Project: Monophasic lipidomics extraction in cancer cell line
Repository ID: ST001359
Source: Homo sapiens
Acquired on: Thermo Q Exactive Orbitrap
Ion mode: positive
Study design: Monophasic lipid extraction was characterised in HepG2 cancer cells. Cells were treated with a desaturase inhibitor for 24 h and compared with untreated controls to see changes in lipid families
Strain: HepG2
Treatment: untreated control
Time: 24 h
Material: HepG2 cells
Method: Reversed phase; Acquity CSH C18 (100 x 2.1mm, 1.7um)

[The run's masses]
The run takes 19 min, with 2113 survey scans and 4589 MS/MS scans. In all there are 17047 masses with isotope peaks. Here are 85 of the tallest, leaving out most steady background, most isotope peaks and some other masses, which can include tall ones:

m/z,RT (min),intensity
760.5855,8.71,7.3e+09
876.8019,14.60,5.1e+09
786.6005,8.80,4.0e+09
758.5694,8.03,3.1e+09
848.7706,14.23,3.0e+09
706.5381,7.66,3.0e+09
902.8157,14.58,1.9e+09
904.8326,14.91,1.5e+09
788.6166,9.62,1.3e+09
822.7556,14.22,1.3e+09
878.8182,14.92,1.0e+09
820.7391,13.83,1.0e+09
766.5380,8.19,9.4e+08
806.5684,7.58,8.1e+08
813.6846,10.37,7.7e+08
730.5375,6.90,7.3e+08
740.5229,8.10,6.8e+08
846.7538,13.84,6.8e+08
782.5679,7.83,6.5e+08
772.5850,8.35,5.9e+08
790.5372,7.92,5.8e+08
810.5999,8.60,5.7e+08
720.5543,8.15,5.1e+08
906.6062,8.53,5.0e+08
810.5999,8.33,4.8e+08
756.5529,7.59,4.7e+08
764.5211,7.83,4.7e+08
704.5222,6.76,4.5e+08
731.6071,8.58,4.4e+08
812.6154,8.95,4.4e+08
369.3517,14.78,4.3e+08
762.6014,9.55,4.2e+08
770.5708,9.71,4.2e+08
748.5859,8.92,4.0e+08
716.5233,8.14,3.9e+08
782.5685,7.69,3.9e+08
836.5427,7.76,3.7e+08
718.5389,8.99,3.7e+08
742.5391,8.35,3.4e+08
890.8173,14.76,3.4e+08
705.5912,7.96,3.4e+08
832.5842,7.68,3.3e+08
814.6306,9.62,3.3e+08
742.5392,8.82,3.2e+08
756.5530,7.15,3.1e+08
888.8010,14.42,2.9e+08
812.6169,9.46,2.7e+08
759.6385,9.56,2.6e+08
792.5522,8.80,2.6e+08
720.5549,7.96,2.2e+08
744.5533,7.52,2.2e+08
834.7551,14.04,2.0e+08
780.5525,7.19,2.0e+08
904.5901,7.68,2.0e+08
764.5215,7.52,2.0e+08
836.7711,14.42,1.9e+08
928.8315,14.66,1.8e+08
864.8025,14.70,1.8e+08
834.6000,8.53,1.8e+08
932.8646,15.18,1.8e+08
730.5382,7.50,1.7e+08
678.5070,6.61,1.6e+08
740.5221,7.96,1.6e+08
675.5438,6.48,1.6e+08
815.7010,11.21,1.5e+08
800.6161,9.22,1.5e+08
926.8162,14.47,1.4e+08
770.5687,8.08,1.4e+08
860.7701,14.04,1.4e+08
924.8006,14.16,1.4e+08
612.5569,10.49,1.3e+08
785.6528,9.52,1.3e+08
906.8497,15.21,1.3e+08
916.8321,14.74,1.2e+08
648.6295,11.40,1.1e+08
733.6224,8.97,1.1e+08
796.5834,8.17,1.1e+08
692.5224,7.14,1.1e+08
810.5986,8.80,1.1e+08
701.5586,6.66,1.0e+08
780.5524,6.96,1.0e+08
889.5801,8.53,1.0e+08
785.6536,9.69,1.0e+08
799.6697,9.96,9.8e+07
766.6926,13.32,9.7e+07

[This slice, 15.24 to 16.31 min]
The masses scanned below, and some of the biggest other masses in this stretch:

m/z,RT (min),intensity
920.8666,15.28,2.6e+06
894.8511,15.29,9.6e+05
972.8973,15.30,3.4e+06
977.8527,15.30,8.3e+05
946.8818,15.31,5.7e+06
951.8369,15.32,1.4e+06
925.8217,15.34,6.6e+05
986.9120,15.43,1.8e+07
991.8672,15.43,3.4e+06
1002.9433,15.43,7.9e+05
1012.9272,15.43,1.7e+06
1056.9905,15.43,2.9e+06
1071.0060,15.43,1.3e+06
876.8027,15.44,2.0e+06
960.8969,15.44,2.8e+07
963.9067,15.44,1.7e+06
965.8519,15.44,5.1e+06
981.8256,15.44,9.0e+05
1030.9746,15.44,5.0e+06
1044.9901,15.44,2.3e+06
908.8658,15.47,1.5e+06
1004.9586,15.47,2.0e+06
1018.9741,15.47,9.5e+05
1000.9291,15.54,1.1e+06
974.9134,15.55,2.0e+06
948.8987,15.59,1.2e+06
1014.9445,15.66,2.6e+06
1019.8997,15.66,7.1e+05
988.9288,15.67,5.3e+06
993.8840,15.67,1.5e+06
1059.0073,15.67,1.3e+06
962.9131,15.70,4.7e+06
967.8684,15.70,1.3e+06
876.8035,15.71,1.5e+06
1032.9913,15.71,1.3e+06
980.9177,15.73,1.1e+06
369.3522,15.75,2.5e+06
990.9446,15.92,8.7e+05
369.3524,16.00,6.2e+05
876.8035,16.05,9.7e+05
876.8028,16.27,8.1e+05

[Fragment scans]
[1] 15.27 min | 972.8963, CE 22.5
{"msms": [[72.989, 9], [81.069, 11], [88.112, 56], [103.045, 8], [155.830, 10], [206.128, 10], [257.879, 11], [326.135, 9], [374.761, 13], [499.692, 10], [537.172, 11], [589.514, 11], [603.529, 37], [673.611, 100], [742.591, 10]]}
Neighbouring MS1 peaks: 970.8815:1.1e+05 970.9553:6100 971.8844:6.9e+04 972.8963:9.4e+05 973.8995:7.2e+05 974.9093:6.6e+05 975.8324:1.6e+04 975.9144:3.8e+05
The ion is C62H118NO6+. Confidence 0.98. Likely class: Glycerolipids.
Fragment ions:
  673.611 C44H81O4+
  81.069 C6H9+

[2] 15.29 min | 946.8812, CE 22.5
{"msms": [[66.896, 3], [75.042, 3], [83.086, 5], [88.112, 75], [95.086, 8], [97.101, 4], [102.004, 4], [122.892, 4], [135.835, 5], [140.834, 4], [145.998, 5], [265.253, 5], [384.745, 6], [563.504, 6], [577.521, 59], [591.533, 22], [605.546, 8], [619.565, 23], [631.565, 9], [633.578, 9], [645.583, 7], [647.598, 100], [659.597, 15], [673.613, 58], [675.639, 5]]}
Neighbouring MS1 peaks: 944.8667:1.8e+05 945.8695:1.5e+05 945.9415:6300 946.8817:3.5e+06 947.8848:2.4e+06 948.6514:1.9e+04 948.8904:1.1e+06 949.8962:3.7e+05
The ion is C60H116NO6+. Confidence 0.98. Likely class: Glycerolipids. This scan alone may not settle the call.
Fragment ions:
  673.613 C44H81O4+
  659.597 C43H79O4+
  647.598 C42H79O4+
  645.583 C42H77O4+
  633.578 C41H77O4+
  631.565 C41H75O4+
  619.565 C40H75O4+
  591.533 C38H71O4+
  577.521 C37H69O4+
  563.504 C36H67O4+
  265.253 C18H33O+
  97.101 C7H13+
  95.086 C7H11+
  83.086 C6H11+

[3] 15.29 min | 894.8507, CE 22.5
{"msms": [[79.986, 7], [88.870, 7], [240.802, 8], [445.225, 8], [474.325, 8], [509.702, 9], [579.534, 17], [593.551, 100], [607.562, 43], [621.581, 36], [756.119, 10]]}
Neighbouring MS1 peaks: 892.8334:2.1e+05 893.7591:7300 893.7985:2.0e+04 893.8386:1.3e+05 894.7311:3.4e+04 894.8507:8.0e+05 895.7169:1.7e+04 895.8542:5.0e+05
[M+NH4]+ of TG 53:0, C56H108O6 (rule-based lipid annotation). Sum composition; the individual chains are not resolved.
Fragment ions:
  621.581 C40H77O4+
  593.551 C38H73O4+
  579.534 C37H71O4+

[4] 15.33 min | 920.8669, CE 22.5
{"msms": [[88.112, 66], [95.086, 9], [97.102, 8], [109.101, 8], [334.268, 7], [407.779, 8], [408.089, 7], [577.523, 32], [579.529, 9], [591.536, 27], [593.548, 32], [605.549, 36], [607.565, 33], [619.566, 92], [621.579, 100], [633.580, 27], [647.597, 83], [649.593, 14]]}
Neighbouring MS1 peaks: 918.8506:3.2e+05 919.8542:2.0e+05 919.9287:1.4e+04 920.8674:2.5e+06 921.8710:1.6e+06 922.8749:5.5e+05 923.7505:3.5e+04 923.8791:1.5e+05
The ion is C58H114NO6+. Confidence 0.99. Likely class: Glycerolipids.
Fragment ions:
  647.597 C42H79O4+
  633.580 C41H77O4+
  621.579 C40H77O4+
  619.566 C40H75O4+
  607.565 C39H75O4+
  605.549 C39H73O4+
  593.548 C38H73O4+
  591.536 C38H71O4+
  109.101 C8H13+
  97.102 C7H13+
  95.086 C7H11+

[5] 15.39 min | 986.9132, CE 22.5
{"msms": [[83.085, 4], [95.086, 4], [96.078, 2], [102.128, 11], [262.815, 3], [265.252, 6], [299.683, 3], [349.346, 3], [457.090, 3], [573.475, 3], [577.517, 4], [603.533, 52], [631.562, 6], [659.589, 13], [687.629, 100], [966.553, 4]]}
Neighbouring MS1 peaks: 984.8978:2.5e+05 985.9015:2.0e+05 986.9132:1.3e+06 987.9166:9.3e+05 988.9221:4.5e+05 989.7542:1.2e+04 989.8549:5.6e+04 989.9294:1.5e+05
The ion is C63H120NO6+. Confidence 0.98. Likely class: Glycerolipids. This scan alone may not settle the call.
Fragment ions:
  687.629 C45H83O4+
  603.533 C39H71O4+
  577.517 C37H69O4+
  265.252 C18H33O+
  95.086 C7H11+

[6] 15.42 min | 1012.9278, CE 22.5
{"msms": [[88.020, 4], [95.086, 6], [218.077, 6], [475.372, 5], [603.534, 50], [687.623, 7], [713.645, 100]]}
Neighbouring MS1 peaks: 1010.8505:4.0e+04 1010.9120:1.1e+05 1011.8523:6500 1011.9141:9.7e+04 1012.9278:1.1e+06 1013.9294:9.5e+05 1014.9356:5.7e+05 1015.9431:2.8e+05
Lipid: TG 62:4 (C65H118O6, [M+NH4]+). Sum composition; the individual chains are not resolved.
Fragment ions:
  713.645 C47H85O4+
  603.534 C39H71O4+
  95.086 C7H11+

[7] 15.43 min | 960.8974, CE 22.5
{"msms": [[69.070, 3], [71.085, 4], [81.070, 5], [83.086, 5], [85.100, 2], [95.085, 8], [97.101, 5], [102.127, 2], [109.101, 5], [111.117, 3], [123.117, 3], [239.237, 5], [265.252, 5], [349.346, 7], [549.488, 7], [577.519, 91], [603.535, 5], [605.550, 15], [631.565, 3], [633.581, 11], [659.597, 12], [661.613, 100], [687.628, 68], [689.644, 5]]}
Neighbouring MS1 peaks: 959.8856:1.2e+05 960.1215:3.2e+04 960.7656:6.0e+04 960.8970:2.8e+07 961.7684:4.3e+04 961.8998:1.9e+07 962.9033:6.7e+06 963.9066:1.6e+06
Lipid: TG 58:2 (C61H114O6, [M+NH4]+).
Fragment ions:
  689.644 C45H85O4+
  687.628 C45H83O4+
  661.613 C43H81O4+
  659.597 C43H79O4+
  633.581 C41H77O4+
  605.550 C39H73O4+
  603.535 C39H71O4+
  577.519 C37H69O4+
  549.488 C35H65O4+
  349.346 C24H45O+
  265.252 C18H33O+
  239.237 C16H31O+
  109.101 C8H13+
  97.101 C7H13+
  95.085 C7H11+
  83.086 C6H11+
  81.070 C6H9+
  71.085 C5H11+

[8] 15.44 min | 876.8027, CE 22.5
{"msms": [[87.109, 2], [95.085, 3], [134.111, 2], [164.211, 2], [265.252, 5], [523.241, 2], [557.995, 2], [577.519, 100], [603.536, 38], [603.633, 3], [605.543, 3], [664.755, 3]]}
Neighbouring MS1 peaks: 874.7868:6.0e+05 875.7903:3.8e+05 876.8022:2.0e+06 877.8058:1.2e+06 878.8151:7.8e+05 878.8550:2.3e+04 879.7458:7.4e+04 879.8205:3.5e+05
triacylglycerol; TG 52:2; C55H102O6; [M+NH4]+.
Fragment ions:
  603.536 C39H71O4+
  577.519 C37H69O4+
  265.252 C18H33O+

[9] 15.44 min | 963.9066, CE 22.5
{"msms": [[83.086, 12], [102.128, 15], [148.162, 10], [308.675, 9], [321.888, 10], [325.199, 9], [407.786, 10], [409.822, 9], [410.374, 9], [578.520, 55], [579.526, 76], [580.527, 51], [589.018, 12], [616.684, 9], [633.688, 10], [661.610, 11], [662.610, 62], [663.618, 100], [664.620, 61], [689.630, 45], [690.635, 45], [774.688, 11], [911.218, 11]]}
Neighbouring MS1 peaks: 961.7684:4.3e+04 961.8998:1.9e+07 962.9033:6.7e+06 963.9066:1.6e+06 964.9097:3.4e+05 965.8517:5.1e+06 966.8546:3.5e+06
The ion is C60H119N2O6+. Another ion of the same compound would help confirm this. Confidence 0.94.
Fragment ions:
  690.635 C44H84NO4+
  689.630 C44H83NO4+•
  662.610 C42H80NO4+
  633.688 C44H89O+
  580.527 C36H70NO4+
  325.199 C18H29O5+
  102.128 C6H16N+
  83.086 C6H11+

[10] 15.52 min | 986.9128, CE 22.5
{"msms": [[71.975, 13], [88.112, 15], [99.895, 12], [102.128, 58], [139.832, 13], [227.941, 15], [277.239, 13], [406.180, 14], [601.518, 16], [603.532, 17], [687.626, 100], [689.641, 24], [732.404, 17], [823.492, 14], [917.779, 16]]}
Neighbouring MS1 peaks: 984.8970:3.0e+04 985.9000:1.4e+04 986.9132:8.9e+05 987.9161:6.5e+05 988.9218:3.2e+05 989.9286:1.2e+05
The ion is C63H120NO6+. Confidence 1.00.
Fragment ions:
  689.641 C45H85O4+
  687.626 C45H83O4+
  603.532 C39H71O4+
  601.518 C39H69O4+
  277.239 C15H33O4+

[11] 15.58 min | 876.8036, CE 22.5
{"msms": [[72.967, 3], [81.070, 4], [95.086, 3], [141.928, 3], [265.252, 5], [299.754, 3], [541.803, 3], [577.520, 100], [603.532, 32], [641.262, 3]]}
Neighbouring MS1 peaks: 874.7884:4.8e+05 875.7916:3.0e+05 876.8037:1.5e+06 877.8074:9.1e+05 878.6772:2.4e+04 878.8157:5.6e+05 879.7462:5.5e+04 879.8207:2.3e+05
[M+NH4]+ of TG 52:2, C55H102O6 (rule-based lipid annotation).
Fragment ions:
  603.532 C39H71O4+
  577.520 C37H69O4+
  265.252 C18H33O+
  81.070 C6H9+

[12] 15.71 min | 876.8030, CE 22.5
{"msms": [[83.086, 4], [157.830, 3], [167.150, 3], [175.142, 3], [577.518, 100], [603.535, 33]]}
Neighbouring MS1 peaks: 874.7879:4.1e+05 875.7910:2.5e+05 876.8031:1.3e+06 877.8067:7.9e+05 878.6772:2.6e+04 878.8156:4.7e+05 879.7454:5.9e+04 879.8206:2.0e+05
[M+NH4]+ of TG 52:2, C55H102O6 (rule-based lipid annotation).
Fragment ions:
  603.535 C39H71O4+
  577.518 C37H69O4+

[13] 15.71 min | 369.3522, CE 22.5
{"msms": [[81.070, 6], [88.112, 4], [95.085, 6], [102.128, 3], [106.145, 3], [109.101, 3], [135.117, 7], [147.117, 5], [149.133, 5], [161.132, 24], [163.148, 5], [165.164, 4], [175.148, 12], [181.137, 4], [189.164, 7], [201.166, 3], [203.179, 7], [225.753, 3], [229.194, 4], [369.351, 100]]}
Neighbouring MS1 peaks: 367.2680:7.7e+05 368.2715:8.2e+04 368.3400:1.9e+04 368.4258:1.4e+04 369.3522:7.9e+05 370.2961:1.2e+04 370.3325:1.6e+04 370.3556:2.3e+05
The ion is C27H45+. Confidence 0.97.
Fragment ions:
  369.351 C27H45+ (precursor)
  229.194 C17H25+
  203.179 C15H23+
  189.164 C14H21+
  175.148 C13H19+
  165.164 C12H21+
  163.148 C12H19+
  161.132 C12H17+
  149.133 C11H17+
  147.117 C11H15+
  135.117 C10H15+
  109.101 C8H13+
  95.085 C7H11+
  81.070 C6H9+
Ranked candidates:
  5-beta-cholestan-3-beta,6-beta-diol, CC(C)CCCC(C)C1CCC2C3CC(O)C4CC(O)CCC4(C)C3CCC12C as [M+H-2H2O]+, p=0.08
  CCCCCCC(C)C1CCC2C3CC=C4CC(O)CCC4(C)C3CCC12C as [M+H-H2O]+, p=0.03
  not listed, p=0.89

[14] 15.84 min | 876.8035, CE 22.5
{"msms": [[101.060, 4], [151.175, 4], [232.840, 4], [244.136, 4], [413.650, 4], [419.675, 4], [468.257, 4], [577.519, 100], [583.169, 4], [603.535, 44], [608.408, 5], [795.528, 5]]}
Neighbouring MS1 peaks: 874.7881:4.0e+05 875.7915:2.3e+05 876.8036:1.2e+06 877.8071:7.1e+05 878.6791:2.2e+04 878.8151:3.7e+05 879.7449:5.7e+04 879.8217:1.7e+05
[M+NH4]+ of TG 52:2, C55H102O6 (rule-based lipid annotation).
Fragment ions:
  603.535 C39H71O4+
  577.519 C37H69O4+

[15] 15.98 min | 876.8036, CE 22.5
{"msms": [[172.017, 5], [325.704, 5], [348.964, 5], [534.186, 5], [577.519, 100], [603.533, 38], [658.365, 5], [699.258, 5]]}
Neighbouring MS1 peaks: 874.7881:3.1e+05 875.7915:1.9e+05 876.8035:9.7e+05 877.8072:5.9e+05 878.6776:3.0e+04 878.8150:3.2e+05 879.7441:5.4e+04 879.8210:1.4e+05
[M+NH4]+ of TG 52:2, C55H102O6 (rule-based lipid annotation). Only the total of carbons and double bonds is known.
Fragment ions:
  603.533 C39H71O4+
  577.519 C37H69O4+

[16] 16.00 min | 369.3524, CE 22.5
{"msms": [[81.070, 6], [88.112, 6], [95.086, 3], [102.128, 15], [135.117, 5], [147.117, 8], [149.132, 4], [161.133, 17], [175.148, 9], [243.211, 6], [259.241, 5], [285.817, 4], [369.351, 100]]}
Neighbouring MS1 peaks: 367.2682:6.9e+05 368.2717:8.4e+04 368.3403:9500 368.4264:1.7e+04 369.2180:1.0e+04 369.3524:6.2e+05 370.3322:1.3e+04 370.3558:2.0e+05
The ion is C27H45+. Confidence 0.98. Likely class: Steroids and steroid derivatives.
Fragment ions:
  369.351 C27H45+ (precursor)
  259.241 C19H31+
  243.211 C18H27+
  175.148 C13H19+
  161.133 C12H17+
  149.132 C11H17+
  147.117 C11H15+
  135.117 C10H15+
  95.086 C7H11+
  81.070 C6H9+
Ranked candidates:
  Cholesterol, CC(C)CCCC(C)C1CCC2C3CC=C4CC(O)CCC4(C)C3CCC12C as [M+H-H2O]+, p=0.06
  5-beta-cholestan-3-beta,6-beta-diol, CC(C)CCCC(C)C1CCC2C3CC(O)C4CC(O)CCC4(C)C3CCC12C as [M+H-2H2O]+, p=0.05
  CCCCCCC(C)C1CCC2C3CC=C4CC(O)CCC4(C)C3CCC12C as [M+H-H2O]+, p=0.03
  not listed, p=0.86

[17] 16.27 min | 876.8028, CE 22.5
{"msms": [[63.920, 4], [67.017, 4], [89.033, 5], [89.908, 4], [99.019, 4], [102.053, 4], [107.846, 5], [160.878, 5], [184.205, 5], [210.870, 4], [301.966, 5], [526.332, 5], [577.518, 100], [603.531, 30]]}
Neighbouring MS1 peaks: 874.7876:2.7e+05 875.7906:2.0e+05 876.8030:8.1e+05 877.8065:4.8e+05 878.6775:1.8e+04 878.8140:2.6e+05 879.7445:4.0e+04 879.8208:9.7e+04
[M+NH4]+ of TG 52:2, C55H102O6 (rule-based lipid annotation).
Fragment ions:
  603.531 C39H71O4+
  577.518 C37H69O4+
  67.017 C4H3O+

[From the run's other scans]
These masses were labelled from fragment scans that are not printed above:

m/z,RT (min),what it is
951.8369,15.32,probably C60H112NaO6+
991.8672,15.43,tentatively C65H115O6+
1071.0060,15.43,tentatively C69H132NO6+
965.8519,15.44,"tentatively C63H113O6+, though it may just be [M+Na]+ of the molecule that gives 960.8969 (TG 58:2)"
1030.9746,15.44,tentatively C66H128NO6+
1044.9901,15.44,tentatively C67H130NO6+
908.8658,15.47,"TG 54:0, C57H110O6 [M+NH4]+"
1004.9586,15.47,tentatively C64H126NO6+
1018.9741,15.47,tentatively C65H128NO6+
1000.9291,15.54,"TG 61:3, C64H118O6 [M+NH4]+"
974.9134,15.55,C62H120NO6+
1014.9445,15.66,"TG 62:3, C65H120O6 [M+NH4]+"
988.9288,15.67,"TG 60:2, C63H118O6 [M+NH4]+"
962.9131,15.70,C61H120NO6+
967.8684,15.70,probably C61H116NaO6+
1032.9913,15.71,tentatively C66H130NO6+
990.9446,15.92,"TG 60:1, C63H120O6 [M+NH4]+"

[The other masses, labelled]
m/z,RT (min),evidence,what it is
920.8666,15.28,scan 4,C58H114NO6+
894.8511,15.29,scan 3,"TG 53:0, C56H108O6 [M+NH4]+"
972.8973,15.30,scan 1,C62H118NO6+
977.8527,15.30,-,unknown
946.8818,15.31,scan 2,probably C60H116NO6+
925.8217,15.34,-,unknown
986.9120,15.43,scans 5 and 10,probably C63H120NO6+
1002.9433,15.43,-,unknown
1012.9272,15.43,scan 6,"TG 62:4, C65H118O6 [M+NH4]+"
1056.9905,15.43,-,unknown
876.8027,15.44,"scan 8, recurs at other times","TG 52:2, C55H102O6 [M+NH4]+ (perhaps background, or a peak's tail)"
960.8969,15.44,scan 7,"TG 58:2, C61H114O6 [M+NH4]+"
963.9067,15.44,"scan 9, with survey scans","probably an isotope peak of 960.8969, and not the ion that its scan alone suggests"
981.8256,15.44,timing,probably [M+K]+ of the molecule that gives 960.8969 (TG 58:2)
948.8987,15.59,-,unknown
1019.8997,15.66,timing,probably [M+Na]+ of the molecule that gives 1014.9445 (TG 62:3)
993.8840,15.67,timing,probably [M+Na]+ of the molecule that gives 988.9288 (TG 60:2)
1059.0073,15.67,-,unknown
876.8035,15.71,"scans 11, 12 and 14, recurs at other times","TG 52:2, C55H102O6 [M+NH4]+ (perhaps background, or a peak's tail)"
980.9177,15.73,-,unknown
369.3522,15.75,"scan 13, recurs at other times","C27H45+ (perhaps background, or a peak's tail)"
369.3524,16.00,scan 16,C27H45+
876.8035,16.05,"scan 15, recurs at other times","TG 52:2, C55H102O6 [M+NH4]+ (perhaps background, or a peak's tail)"
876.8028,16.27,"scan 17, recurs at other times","TG 52:2, C55H102O6 [M+NH4]+ (perhaps background, or a peak's tail)"

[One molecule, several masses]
- At 15.44 min, 2 masses probably come from one molecule, TG 58:2 (C61H114O6): 960.8969 [M+NH4]+ and 981.8256 [M+K]+.
- At 15.66 min, 2 masses probably come from one molecule, TG 62:3 (C65H120O6): 1014.9445 [M+NH4]+ and 1019.8997 [M+Na]+.
- At 15.67 min, 2 masses probably come from one molecule, TG 60:2 (C63H118O6): 988.9288 [M+NH4]+ and 993.8840 [M+Na]+.